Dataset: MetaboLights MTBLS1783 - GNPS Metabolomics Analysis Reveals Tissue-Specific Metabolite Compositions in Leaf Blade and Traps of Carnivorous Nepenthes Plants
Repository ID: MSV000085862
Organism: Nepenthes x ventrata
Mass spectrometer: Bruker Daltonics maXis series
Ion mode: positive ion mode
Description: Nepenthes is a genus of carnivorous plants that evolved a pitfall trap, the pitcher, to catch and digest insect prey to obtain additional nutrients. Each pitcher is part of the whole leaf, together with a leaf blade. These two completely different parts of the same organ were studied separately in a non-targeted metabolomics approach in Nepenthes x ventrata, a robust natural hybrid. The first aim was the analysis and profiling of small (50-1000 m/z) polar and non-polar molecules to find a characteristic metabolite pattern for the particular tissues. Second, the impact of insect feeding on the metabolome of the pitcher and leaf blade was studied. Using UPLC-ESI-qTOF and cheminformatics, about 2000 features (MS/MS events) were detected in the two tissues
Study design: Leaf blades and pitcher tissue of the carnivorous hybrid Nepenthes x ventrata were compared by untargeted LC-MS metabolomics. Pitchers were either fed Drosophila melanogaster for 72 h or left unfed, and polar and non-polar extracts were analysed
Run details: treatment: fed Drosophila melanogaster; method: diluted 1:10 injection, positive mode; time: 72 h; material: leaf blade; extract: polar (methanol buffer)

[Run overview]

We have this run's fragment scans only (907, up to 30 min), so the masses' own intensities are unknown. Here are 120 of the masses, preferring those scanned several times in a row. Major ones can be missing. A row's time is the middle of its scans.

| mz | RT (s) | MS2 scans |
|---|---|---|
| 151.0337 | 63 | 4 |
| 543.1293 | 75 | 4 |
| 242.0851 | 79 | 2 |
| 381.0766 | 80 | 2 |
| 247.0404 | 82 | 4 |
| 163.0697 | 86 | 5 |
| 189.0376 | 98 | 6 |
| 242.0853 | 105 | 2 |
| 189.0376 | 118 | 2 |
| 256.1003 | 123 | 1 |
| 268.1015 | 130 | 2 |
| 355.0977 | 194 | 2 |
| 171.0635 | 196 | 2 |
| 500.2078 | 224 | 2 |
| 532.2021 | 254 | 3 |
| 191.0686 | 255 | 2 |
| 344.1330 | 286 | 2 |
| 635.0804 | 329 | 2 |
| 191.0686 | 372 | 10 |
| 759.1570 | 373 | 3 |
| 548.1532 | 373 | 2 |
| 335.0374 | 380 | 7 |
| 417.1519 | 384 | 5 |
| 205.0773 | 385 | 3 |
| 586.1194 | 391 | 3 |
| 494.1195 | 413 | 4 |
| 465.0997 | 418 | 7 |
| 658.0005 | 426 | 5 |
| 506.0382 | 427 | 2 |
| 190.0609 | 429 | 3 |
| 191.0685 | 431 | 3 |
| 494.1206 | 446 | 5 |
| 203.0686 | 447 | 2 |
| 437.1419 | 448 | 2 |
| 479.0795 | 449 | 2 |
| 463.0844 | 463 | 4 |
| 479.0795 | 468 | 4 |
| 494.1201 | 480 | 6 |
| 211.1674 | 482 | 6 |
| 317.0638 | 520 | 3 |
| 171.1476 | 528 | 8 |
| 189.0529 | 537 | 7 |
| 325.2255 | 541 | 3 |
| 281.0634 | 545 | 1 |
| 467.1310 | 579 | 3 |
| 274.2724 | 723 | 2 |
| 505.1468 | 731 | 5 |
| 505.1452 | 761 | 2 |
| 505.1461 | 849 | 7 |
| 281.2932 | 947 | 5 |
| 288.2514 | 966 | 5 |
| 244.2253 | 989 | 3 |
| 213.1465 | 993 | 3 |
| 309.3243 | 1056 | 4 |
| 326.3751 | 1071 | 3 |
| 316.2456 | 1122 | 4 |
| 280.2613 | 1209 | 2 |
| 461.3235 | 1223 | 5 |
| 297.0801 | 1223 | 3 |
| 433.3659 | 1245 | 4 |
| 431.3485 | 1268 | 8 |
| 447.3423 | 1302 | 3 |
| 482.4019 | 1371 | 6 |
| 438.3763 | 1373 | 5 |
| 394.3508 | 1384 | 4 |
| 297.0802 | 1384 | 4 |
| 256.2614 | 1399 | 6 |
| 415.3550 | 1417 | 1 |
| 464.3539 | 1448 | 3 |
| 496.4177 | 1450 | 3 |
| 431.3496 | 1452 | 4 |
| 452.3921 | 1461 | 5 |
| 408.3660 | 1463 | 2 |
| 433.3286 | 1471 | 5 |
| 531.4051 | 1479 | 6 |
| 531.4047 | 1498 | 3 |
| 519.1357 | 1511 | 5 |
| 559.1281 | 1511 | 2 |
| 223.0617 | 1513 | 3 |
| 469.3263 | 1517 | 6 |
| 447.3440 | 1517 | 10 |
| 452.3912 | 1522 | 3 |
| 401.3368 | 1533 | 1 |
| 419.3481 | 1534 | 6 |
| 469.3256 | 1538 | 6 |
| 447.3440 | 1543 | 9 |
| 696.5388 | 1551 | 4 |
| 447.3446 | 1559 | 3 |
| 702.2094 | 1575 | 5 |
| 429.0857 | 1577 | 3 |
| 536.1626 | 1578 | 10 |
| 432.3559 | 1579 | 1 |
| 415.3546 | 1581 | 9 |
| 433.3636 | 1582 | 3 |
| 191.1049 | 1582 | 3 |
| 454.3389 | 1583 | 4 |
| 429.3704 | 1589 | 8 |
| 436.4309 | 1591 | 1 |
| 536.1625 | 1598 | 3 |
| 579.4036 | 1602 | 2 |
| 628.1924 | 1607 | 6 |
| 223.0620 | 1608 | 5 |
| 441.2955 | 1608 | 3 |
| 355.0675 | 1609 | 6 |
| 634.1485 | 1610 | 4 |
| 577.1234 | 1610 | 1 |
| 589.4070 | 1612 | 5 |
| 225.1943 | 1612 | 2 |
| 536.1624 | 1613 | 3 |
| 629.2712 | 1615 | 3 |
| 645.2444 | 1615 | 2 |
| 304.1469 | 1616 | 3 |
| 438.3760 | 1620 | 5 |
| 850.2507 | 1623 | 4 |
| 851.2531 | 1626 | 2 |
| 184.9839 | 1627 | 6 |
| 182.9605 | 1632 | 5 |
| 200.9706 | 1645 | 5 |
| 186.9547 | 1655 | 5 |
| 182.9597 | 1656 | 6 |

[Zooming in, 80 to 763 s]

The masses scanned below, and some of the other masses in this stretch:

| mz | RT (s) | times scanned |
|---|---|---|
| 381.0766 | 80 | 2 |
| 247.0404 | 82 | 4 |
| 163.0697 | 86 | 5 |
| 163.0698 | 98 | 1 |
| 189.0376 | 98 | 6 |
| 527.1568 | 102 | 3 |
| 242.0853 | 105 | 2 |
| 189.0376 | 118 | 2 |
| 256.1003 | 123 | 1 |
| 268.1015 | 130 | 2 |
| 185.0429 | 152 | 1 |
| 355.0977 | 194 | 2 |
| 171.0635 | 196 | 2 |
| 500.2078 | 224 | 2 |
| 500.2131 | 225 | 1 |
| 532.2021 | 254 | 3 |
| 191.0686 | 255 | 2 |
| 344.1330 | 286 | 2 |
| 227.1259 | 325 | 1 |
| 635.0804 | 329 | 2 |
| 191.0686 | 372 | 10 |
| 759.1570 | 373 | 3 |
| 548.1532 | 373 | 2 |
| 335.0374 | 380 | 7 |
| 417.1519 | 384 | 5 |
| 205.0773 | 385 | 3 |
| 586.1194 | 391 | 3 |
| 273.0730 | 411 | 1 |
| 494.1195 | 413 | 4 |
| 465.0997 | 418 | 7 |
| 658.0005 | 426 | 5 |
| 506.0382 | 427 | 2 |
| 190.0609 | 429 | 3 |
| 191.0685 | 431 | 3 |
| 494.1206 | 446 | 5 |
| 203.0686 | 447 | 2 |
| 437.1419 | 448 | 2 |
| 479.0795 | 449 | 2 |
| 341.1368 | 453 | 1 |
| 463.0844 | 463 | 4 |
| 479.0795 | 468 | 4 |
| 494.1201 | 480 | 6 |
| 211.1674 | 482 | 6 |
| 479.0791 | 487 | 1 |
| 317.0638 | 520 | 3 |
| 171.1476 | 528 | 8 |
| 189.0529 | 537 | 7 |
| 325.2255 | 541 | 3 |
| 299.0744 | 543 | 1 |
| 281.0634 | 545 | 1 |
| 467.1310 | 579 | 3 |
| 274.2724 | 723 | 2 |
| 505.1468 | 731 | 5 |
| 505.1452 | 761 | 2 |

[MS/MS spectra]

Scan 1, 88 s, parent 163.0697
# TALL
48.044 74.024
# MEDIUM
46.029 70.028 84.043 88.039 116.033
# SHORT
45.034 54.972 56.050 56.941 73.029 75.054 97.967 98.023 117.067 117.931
Precursor loses C2H5NO2 to 88.039. Ranked ion formulas (unconfirmed): C5H11N2O4+, score 0.71. If right, neutral C5H10N2O4, [M+H]+. Under C5H11N2O4+: assigned product ions: 117.067 C4H9N2O2+, 116.033 C4H6NO3+, 98.023 C4H4NO2+, 88.039 C3H6NO2+, 84.043 C4H6NO+, 75.054 C2H7N2O+, 74.024 C2H4NO2+, 73.029 C3H5O2+, 70.028 C3H4NO+, 56.050 C3H6N+, 48.044 CH6NO+, 46.029 CH4NO+, 45.034 C2H5O+. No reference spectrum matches. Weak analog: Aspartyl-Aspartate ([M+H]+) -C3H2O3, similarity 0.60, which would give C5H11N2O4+.

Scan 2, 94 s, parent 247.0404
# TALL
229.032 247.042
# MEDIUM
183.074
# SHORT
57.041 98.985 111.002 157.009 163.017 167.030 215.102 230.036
Likely formula C7H12O8 ([M+Na]+, ion C7H12NaO8+). Another ion of the same compound would help confirm this.
Peak assignments:
m/z 229.032 C7H10NaO7+ (loss of H2O)
m/z 247.042 C7H12NaO8+ (precursor)

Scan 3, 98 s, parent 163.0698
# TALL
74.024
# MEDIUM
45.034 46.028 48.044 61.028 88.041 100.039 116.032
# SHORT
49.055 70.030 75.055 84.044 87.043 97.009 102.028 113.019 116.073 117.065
Ion formula probably C5H11N2O4+. This scan alone may not settle the call.
Peak assignments:
m/z 45.034 C2H5O+ (loss of C3H6N2O3)
m/z 46.028 CH4NO+ (loss of C4H7NO3)
m/z 48.044 CH6NO+ (loss of C4H5NO3)
m/z 61.028 C2H5O2+ (loss of C3H6N2O2)
m/z 74.024 C2H4NO2+ (loss of C3H7NO2)
m/z 75.055 C2H7N2O+ (loss of C3H4O3)
m/z 84.044 C4H6NO+ (loss of CH5NO3)
m/z 87.043 C4H7O2+ (loss of CH4N2O2)
m/z 88.041 C3H6NO2+ (loss of C2H5NO2)
m/z 100.039 C4H6NO2+ (loss of CH5NO2)
m/z 117.065 C4H9N2O2+ (loss of CH2O2)
Structure candidates for C5H10N2O4 [M+H]+, most likely first:
CN(O)C(=O)CC(N)C(=O)O (in silico): 5%
2-amino-4-(methoxyamino)-4-oxobutanoic acid, CONC(=O)CC(N)C(=O)O: 5%
none of these: 90%

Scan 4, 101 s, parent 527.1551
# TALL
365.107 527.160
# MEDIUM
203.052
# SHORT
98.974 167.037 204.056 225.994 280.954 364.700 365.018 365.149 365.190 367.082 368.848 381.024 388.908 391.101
Likely formula C18H32O16 ([M+Na]+, ion C18H32NaO16+).
Peak assignments:
m/z 203.052 C6H12NaO6+
m/z 367.082 C11H20NaO12+ (loss of C7H12O4)
m/z 527.160 C18H32NaO16+ (precursor)
Structure candidates for C18H32O16 [M+Na]+, most likely first:
Melezitose, OCC1OC(OC2C(O)C(CO)OC2(CO)OC2OC(CO)C(O)C(O)C2O)C(O)C(O)C1O: 11%
none of these: 89%

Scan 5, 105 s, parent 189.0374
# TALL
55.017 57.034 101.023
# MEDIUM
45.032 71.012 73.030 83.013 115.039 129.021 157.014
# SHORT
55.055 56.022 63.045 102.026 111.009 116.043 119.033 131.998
Likely formula C7H8O6 ([M+H]+, ion C7H9O6+).
Peak assignments:
m/z 45.032 C2H5O+ (loss of C5H4O5)
m/z 55.017 C3H3O+ (loss of C4H6O5)
m/z 55.055 C4H7+ (loss of C3H2O6)
m/z 57.034 C3H5O+ (loss of C4H4O5)
m/z 71.012 C3H3O2+ (loss of C4H6O4)
m/z 73.030 C3H5O2+ (loss of C4H4O4)
m/z 83.013 C4H3O2+ (loss of C3H6O4)
m/z 101.023 C4H5O3+ (loss of C3H4O3)
m/z 115.039 C5H7O3+ (loss of C2H2O3)
m/z 119.033 C4H7O4+ (loss of C3H2O2)
m/z 157.014 C6H5O5+ (loss of CH4O)
Structure candidates for C7H8O6 [M+H]+, most likely first:
5-(1-hydroxy-2-methoxyethyl)oxolane-2,3,4-trione, COCC(O)C1OC(=O)C(=O)C1=O: 5%
COC1=C(O)C(=O)OC1C(=O)CO (in silico): 4%
COC(=O)C1OC(=O)C(O)=C1OC (in silico): 4%
none of these: 87%

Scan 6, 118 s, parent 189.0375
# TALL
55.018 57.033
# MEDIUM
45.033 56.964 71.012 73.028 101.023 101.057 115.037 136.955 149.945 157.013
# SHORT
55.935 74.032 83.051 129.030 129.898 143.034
Likely formula C7H8O6 ([M+H]+, ion C7H9O6+).
Peak assignments:
m/z 45.033 C2H5O+ (loss of C5H4O5)
m/z 55.018 C3H3O+ (loss of C4H6O5)
m/z 57.033 C3H5O+ (loss of C4H4O5)
m/z 71.012 C3H3O2+ (loss of C4H6O4)
m/z 73.028 C3H5O2+ (loss of C4H4O4)
m/z 101.023 C4H5O3+ (loss of C3H4O3)
m/z 143.034 C6H7O4+ (loss of CH2O2)
m/z 157.013 C6H5O5+ (loss of CH4O)
Structure candidates for C7H8O6 [M+H]+, most likely first:
5-(1-hydroxy-2-methoxyethyl)oxolane-2,3,4-trione, COCC(O)C1OC(=O)C(=O)C1=O: 5%
COC1=C(O)C(=O)OC1C(=O)CO (in silico): 4%
COC(=O)C1OC(=O)C(O)=C1OC (in silico): 4%
none of these: 87%

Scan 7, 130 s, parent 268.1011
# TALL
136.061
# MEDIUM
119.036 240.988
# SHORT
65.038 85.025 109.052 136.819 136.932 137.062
[M+H]+ of C10H13N5O4, probably Adenosine, Nc1ncnc2c1ncn2C1OC(CO)C(O)C1O.
Peak assignments:
m/z 65.038 C5H5+
m/z 109.052 C4H5N4+ (loss of C6H9NO4)
m/z 119.036 C5H3N4+ (loss of C5H11NO4)
Structure candidates for C10H13N5O4 [M+H]+, most likely first:
Adenosine, Nc1ncnc2c1ncn2C1OC(CO)C(O)C1O: 76%
none of these: 24%

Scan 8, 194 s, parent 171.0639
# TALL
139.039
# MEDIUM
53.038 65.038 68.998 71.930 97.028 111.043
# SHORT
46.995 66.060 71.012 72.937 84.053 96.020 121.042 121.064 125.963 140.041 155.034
Likely formula C8H10O4 ([M+H]+, ion C8H11O4+). Likely class: Phenols.
Peak assignments:
m/z 53.038 C4H5+ (loss of C4H6O4)
m/z 65.038 C5H5+ (loss of C3H6O4)
m/z 68.998 C3HO2+ (loss of C5H10O2)
m/z 71.012 C3H3O2+ (loss of C5H8O2)
m/z 97.028 C5H5O2+ (loss of C3H6O2)
m/z 111.043 C6H7O2+ (loss of C2H4O2)
m/z 139.039 C7H7O3+ (loss of CH4O)
m/z 155.034 C7H7O4+ (loss of CH4)

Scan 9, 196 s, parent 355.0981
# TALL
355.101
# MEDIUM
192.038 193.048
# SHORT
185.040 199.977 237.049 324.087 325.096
Ion formula probably C14H20NaO9+. This scan alone may not settle the call.

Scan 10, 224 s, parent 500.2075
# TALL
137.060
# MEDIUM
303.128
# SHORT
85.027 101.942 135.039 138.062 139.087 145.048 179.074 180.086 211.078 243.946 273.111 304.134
Likely formula C23H30O11 ([M+NH4]+, ion C23H34NO11+).
Peak assignments:
m/z 137.060 C8H9O2+
m/z 145.048 C6H9O4+
m/z 180.086 C6H14NO5+
m/z 273.111 C16H17O4+
m/z 303.128 C10H23O10+ (loss of C13H11NO)
m/z 304.134 C20H18NO2+
Structure candidates for C23H30O11 [M+NH4]+, most likely first:
Hovetrichoside A, COc1cc(C(CO)C(OC2OC(CO)C(O)C(O)C2O)c2ccc(O)c(OC)c2)ccc1O: 12%
COc1cc(C(CO)C(O)c2ccc(OC3OC(CO)C(O)C(O)C3O)c(OC)c2)ccc1O: 11%
none of these: 77%

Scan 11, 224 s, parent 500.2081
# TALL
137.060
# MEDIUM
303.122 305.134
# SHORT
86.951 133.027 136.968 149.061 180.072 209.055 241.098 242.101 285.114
Likely formula C23H30O11 ([M+NH4]+, ion C23H34NO11+). This scan alone may not settle the call.
Peak assignments:
m/z 137.060 C8H9O2+
m/z 242.101 C11H16NO5+
m/z 303.122 C17H19O5+ (loss of C6H15NO6)
Structure candidates for C23H30O11 [M+NH4]+, most likely first:
Hovetrichoside A, COc1cc(C(CO)C(OC2OC(CO)C(O)C(O)C2O)c2ccc(O)c(OC)c2)ccc1O: 10%
COc1cc(C(CO)C(O)c2ccc(OC3OC(CO)C(O)C(O)C3O)c(OC)c2)ccc1O: 10%
none of these: 80%

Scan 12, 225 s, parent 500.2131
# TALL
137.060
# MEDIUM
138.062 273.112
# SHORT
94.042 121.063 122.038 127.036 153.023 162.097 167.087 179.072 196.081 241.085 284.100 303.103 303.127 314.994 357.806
Likely formula C23H30O11 ([M+NH4]+, ion C23H34NO11+).
Peak assignments:
m/z 137.060 C8H9O2+
m/z 167.087 C13H11+
m/z 196.081 C6H14NO6+
m/z 273.112 C16H17O4+
m/z 284.100 C9H18NO9+
m/z 303.127 C10H23O10+ (loss of C13H11NO)
Structure candidates for C23H30O11 [M+NH4]+, most likely first:
Hovetrichoside A, COc1cc(C(CO)C(OC2OC(CO)C(O)C(O)C2O)c2ccc(O)c(OC)c2)ccc1O: 12%
COc1cc(C(CO)C(O)c2ccc(OC3OC(CO)C(O)C(O)C3O)c(OC)c2)ccc1O: 11%
none of these: 77%

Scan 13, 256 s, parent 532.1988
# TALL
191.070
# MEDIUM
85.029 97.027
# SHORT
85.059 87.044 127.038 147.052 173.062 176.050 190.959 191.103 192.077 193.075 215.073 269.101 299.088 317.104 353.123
Likely formula C23H30O13 ([M+NH4]+, ion C23H34NO13+).
Peak assignments:
m/z 85.029 C4H5O2+
m/z 87.044 C4H7O2+
m/z 97.027 C5H5O2+
m/z 127.038 C6H7O3+
m/z 191.070 C11H11O3+
m/z 269.101 C13H17O6+
m/z 353.123 C17H21O8+ (loss of C6H13NO5)

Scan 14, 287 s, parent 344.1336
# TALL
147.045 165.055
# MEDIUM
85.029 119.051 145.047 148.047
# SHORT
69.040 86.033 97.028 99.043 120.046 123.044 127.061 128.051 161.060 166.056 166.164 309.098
Likely formula C15H18O8 ([M+NH4]+, ion C15H22NO8+). Likely class: Organooxygen compounds.
Peak assignments:
m/z 85.029 C4H5O2+
m/z 97.028 C5H5O2+
m/z 123.044 C7H7O2+
m/z 147.045 C9H7O2+ (loss of C6H15NO6)
m/z 161.060 C10H9O2+ (loss of C5H13NO6)
m/z 165.055 C9H9O3+ (loss of C6H13NO5)
m/z 309.098 C15H17O7+ (loss of H2O + NH3)

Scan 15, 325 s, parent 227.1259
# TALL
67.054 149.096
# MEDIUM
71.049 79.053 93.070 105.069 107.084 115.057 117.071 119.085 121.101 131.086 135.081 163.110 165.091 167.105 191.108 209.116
Likely formula C12H18O4 ([M+H]+, ion C12H19O4+).
Peak assignments:
m/z 67.054 C5H7+ (loss of C7H12O4)
m/z 71.049 C4H7O+ (loss of C8H12O3)
m/z 79.053 C6H7+ (loss of C6H12O4)
m/z 93.070 C7H9+ (loss of C5H10O4)
m/z 105.069 C8H9+ (loss of C4H10O4)
m/z 117.071 C9H9+
m/z 119.085 C9H11+ (loss of C3H8O4)
m/z 121.101 C9H13+ (loss of C3H6O4)
m/z 131.086 C10H11+
m/z 135.081 C9H11O+ (loss of C3H8O3)
m/z 149.096 C10H13O+ (loss of C2H6O3)
m/z 165.091 C10H13O2+ (loss of C2H6O2)
m/z 191.108 C12H15O2+ (loss of 2 H2O)
m/z 209.116 C12H17O3+ (loss of H2O)
Structure candidates for C12H18O4 [M+H]+, most likely first:
12-hydroxyjasmonic acid, O=C(O)CC1CCC(=O)C1CC=CCCO: 35%
4'-hydroxyjasmonic acid, CC(O)C=CCC1C(=O)CCC1CC(=O)O: 4%
none of these: 61%

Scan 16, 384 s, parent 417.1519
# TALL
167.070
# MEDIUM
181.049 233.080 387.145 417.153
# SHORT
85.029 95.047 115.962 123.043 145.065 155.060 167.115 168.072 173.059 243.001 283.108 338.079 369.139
The ion is C22H25O8+.
Peak assignments:
m/z 85.029 C4H5O2+
m/z 123.043 C7H7O2+
m/z 145.065 C10H9O+
m/z 167.070 C9H11O3+
m/z 173.059 C11H9O2+
m/z 181.049 C9H9O4+
m/z 233.080 C13H13O4+ (loss of C9H12O4)
m/z 387.145 C21H23O7+ (loss of CH2O)
m/z 417.153 C22H25O8+ (precursor)
Structure candidates for C22H26O9 [M+H-H2O]+, most likely first:
Ciwujiatone, COc1cc(C(=O)C2COC(c3cc(OC)c(O)c(OC)c3)C2CO)cc(OC)c1O: 33%
none of these: 67%

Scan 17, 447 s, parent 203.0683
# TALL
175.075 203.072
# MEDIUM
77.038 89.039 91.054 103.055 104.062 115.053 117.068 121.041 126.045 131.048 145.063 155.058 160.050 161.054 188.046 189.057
The ion is C12H11O3+.
Peak assignments:
m/z 77.038 C6H5+ (loss of C6H6O3)
m/z 89.039 C7H5+ (loss of C5H6O3)
m/z 91.054 C7H7+ (loss of C5H4O3)
m/z 103.055 C8H7+ (loss of C4H4O3)
m/z 104.062 C8H8+•
m/z 115.053 C9H7+ (loss of C3H4O3)
m/z 126.045 C10H6+•
m/z 131.048 C9H7O+ (loss of C3H4O2)
m/z 175.075 C11H11O2+ (loss of CO)
m/z 188.046 C11H8O3+•
m/z 203.072 C12H11O3+ (precursor)

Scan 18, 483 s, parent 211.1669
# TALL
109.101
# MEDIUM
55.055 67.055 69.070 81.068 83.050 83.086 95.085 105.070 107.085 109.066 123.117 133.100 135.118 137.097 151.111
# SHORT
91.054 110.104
Ion formula probably C13H23O2+.
Peak assignments:
m/z 55.055 C4H7+ (loss of C9H16O2)
m/z 67.055 C5H7+ (loss of C8H16O2)
m/z 69.070 C5H9+ (loss of C8H14O2)
m/z 83.050 C5H7O+ (loss of C8H16O)
m/z 83.086 C6H11+ (loss of C7H12O2)
m/z 91.054 C7H7+
m/z 95.085 C7H11+ (loss of C6H12O2)
m/z 105.070 C8H9+
m/z 107.085 C8H11+ (loss of C5H12O2)
m/z 109.066 C7H9O+ (loss of C6H14O)
m/z 109.101 C8H13+ (loss of C5H10O2)
m/z 123.117 C9H15+ (loss of C4H8O2)
m/z 133.100 C10H13+
m/z 135.118 C10H15+ (loss of C3H8O2)
m/z 137.097 C9H13O+ (loss of C4H10O)
m/z 151.111 C10H15O+ (loss of C3H8O)

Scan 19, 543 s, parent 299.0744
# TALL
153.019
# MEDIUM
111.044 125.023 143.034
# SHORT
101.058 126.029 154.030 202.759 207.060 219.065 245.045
The ion is C13H15O8+. Likely class: Benzene and substituted derivatives.
Peak assignments:
m/z 111.044 C6H7O2+ (loss of C7H8O6)
m/z 125.023 C6H5O3+ (loss of C7H10O5)
m/z 143.034 C6H7O4+ (loss of C7H8O4)
m/z 153.019 C7H5O4+ (loss of C6H10O4)
m/z 219.065 C12H11O4+ (loss of CH4O4)
m/z 245.045 C13H9O5+ (loss of 3 H2O)
Structure candidates, most likely first:
O=C(OC1COC2C(O)COC12)c1cc(O)c(O)c(O)c1 as [M+H]+: 8%
CC1OC(O)C(OC(=O)c2cc(O)c(O)c(O)c2)C(O)C1O as [M+H-H2O]+ (in silico): 6%
CC(O)C(O)C(O)C(C=O)OC(=O)c1cc(O)c(O)c(O)c1 as [M+H-H2O]+ (in silico): 6%
CC1OC(O)C(O)C(OC(=O)c2cc(O)c(O)c(O)c2)C1O as [M+H-H2O]+: 5%
none of these: 75%

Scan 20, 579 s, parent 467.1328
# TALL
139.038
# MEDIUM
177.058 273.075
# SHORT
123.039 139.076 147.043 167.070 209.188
Ion formula probably C25H23O9+. This scan alone may not settle the call.
Peak assignments:
m/z 139.038 C7H7O3+
m/z 139.076 C8H11O2+
m/z 147.043 C9H7O2+
m/z 167.070 C9H11O3+
m/z 273.075 C15H13O5+ (loss of C10H10O4)

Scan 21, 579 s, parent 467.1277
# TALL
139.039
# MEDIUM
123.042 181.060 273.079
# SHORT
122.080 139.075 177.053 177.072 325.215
Ion formula probably C25H23O9+. This scan alone may not settle the call.
Peak assignments:
m/z 139.039 C7H7O3+
m/z 139.075 C8H11O2+

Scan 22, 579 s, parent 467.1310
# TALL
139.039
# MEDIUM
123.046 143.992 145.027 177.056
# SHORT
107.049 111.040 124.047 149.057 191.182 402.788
Ion formula probably C25H23O9+. This scan alone may not settle the call.
Peak assignments:
m/z 107.049 C7H7O+
m/z 139.039 C7H7O3+
m/z 177.056 C10H9O3+

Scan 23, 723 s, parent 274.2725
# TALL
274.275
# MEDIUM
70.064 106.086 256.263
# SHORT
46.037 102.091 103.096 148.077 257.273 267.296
Tentatively Lauryldiethanolamine, CCCCCCCCCCCCN(CCO)CCO or a related isomer (C16H35NO2, [M+H]+).
Peak assignments:
m/z 70.064 C4H8N+
m/z 102.091 C5H12NO+ (loss of C11H24O)
m/z 106.086 C4H12NO2+ (loss of C12H24)
m/z 256.263 C16H34NO+ (loss of H2O)
m/z 274.275 C16H36NO2+ (precursor)

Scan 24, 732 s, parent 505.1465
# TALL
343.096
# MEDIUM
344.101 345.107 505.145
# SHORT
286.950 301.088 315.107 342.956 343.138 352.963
Precursor loses C6H10O5 to 343.096. Ranked ion formulas (unconfirmed): C20H29N2O11S+, score 0.16. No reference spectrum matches.

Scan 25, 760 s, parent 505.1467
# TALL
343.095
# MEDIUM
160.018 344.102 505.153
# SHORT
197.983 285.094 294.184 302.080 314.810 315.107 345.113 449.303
Precursor loses C6H10O5 to 343.095. Ranked ion formulas (unconfirmed): C20H29N2O11S+, score 0.09. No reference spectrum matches.

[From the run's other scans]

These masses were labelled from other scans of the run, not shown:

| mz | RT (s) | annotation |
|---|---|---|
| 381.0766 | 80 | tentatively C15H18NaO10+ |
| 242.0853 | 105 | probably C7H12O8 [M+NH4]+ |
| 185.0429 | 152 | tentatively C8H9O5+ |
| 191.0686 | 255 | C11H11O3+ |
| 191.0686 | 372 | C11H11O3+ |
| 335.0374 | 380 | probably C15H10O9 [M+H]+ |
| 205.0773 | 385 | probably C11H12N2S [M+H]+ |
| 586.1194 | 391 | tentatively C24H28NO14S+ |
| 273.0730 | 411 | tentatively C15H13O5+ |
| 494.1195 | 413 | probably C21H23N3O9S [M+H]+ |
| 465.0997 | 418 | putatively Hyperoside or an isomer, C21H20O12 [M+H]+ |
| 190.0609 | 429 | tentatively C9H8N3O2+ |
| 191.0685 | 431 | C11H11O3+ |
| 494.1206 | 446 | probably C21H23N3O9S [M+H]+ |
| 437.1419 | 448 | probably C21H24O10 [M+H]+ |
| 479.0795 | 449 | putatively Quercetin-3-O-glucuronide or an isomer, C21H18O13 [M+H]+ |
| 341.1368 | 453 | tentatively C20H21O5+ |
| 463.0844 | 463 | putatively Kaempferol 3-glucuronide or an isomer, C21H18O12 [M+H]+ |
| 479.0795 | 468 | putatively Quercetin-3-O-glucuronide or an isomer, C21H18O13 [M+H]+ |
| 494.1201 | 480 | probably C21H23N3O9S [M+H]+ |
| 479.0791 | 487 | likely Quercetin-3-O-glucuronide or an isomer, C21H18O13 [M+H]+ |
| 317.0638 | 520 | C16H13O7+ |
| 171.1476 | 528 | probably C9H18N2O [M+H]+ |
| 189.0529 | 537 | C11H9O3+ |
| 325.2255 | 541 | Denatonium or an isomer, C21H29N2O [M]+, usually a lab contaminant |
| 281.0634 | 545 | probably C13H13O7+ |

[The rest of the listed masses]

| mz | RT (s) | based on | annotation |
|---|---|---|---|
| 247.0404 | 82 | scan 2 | probably C7H12O8 [M+Na]+ |
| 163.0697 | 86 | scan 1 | unassigned |
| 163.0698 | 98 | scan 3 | tentatively C5H11N2O4+ |
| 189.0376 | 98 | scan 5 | probably C7H8O6 [M+H]+ |
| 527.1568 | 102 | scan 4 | probably C18H32O16 [M+Na]+ |
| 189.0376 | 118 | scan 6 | probably C7H8O6 [M+H]+ |
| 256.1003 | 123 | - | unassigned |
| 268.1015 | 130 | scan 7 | likely Adenosine, C10H13N5O4 [M+H]+ |
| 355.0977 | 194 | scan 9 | tentatively C14H20NaO9+ |
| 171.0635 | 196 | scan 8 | probably C8H10O4 [M+H]+ |
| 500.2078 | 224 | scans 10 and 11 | probably C23H30O11 [M+NH4]+ |
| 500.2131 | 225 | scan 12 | probably C23H30O11 [M+NH4]+ |
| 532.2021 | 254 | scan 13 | probably C23H30O13 [M+NH4]+ |
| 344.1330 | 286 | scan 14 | probably C15H18O8 [M+NH4]+ |
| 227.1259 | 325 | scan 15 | probably C12H18O4 [M+H]+ |
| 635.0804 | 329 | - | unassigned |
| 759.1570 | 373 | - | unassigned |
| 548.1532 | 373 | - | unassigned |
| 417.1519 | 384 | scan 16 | C22H25O8+ |
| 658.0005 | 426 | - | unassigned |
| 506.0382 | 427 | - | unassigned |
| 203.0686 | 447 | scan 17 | C12H11O3+ |
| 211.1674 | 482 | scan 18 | tentatively C13H23O2+ |
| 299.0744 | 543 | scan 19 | C13H15O8+ |
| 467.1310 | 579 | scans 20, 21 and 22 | tentatively C25H23O9+ |
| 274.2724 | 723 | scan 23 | tentatively Lauryldiethanolamine or an isomer, C16H35NO2 [M+H]+, usually a lab contaminant |
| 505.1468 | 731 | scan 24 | unassigned |
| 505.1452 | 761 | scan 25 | unassigned |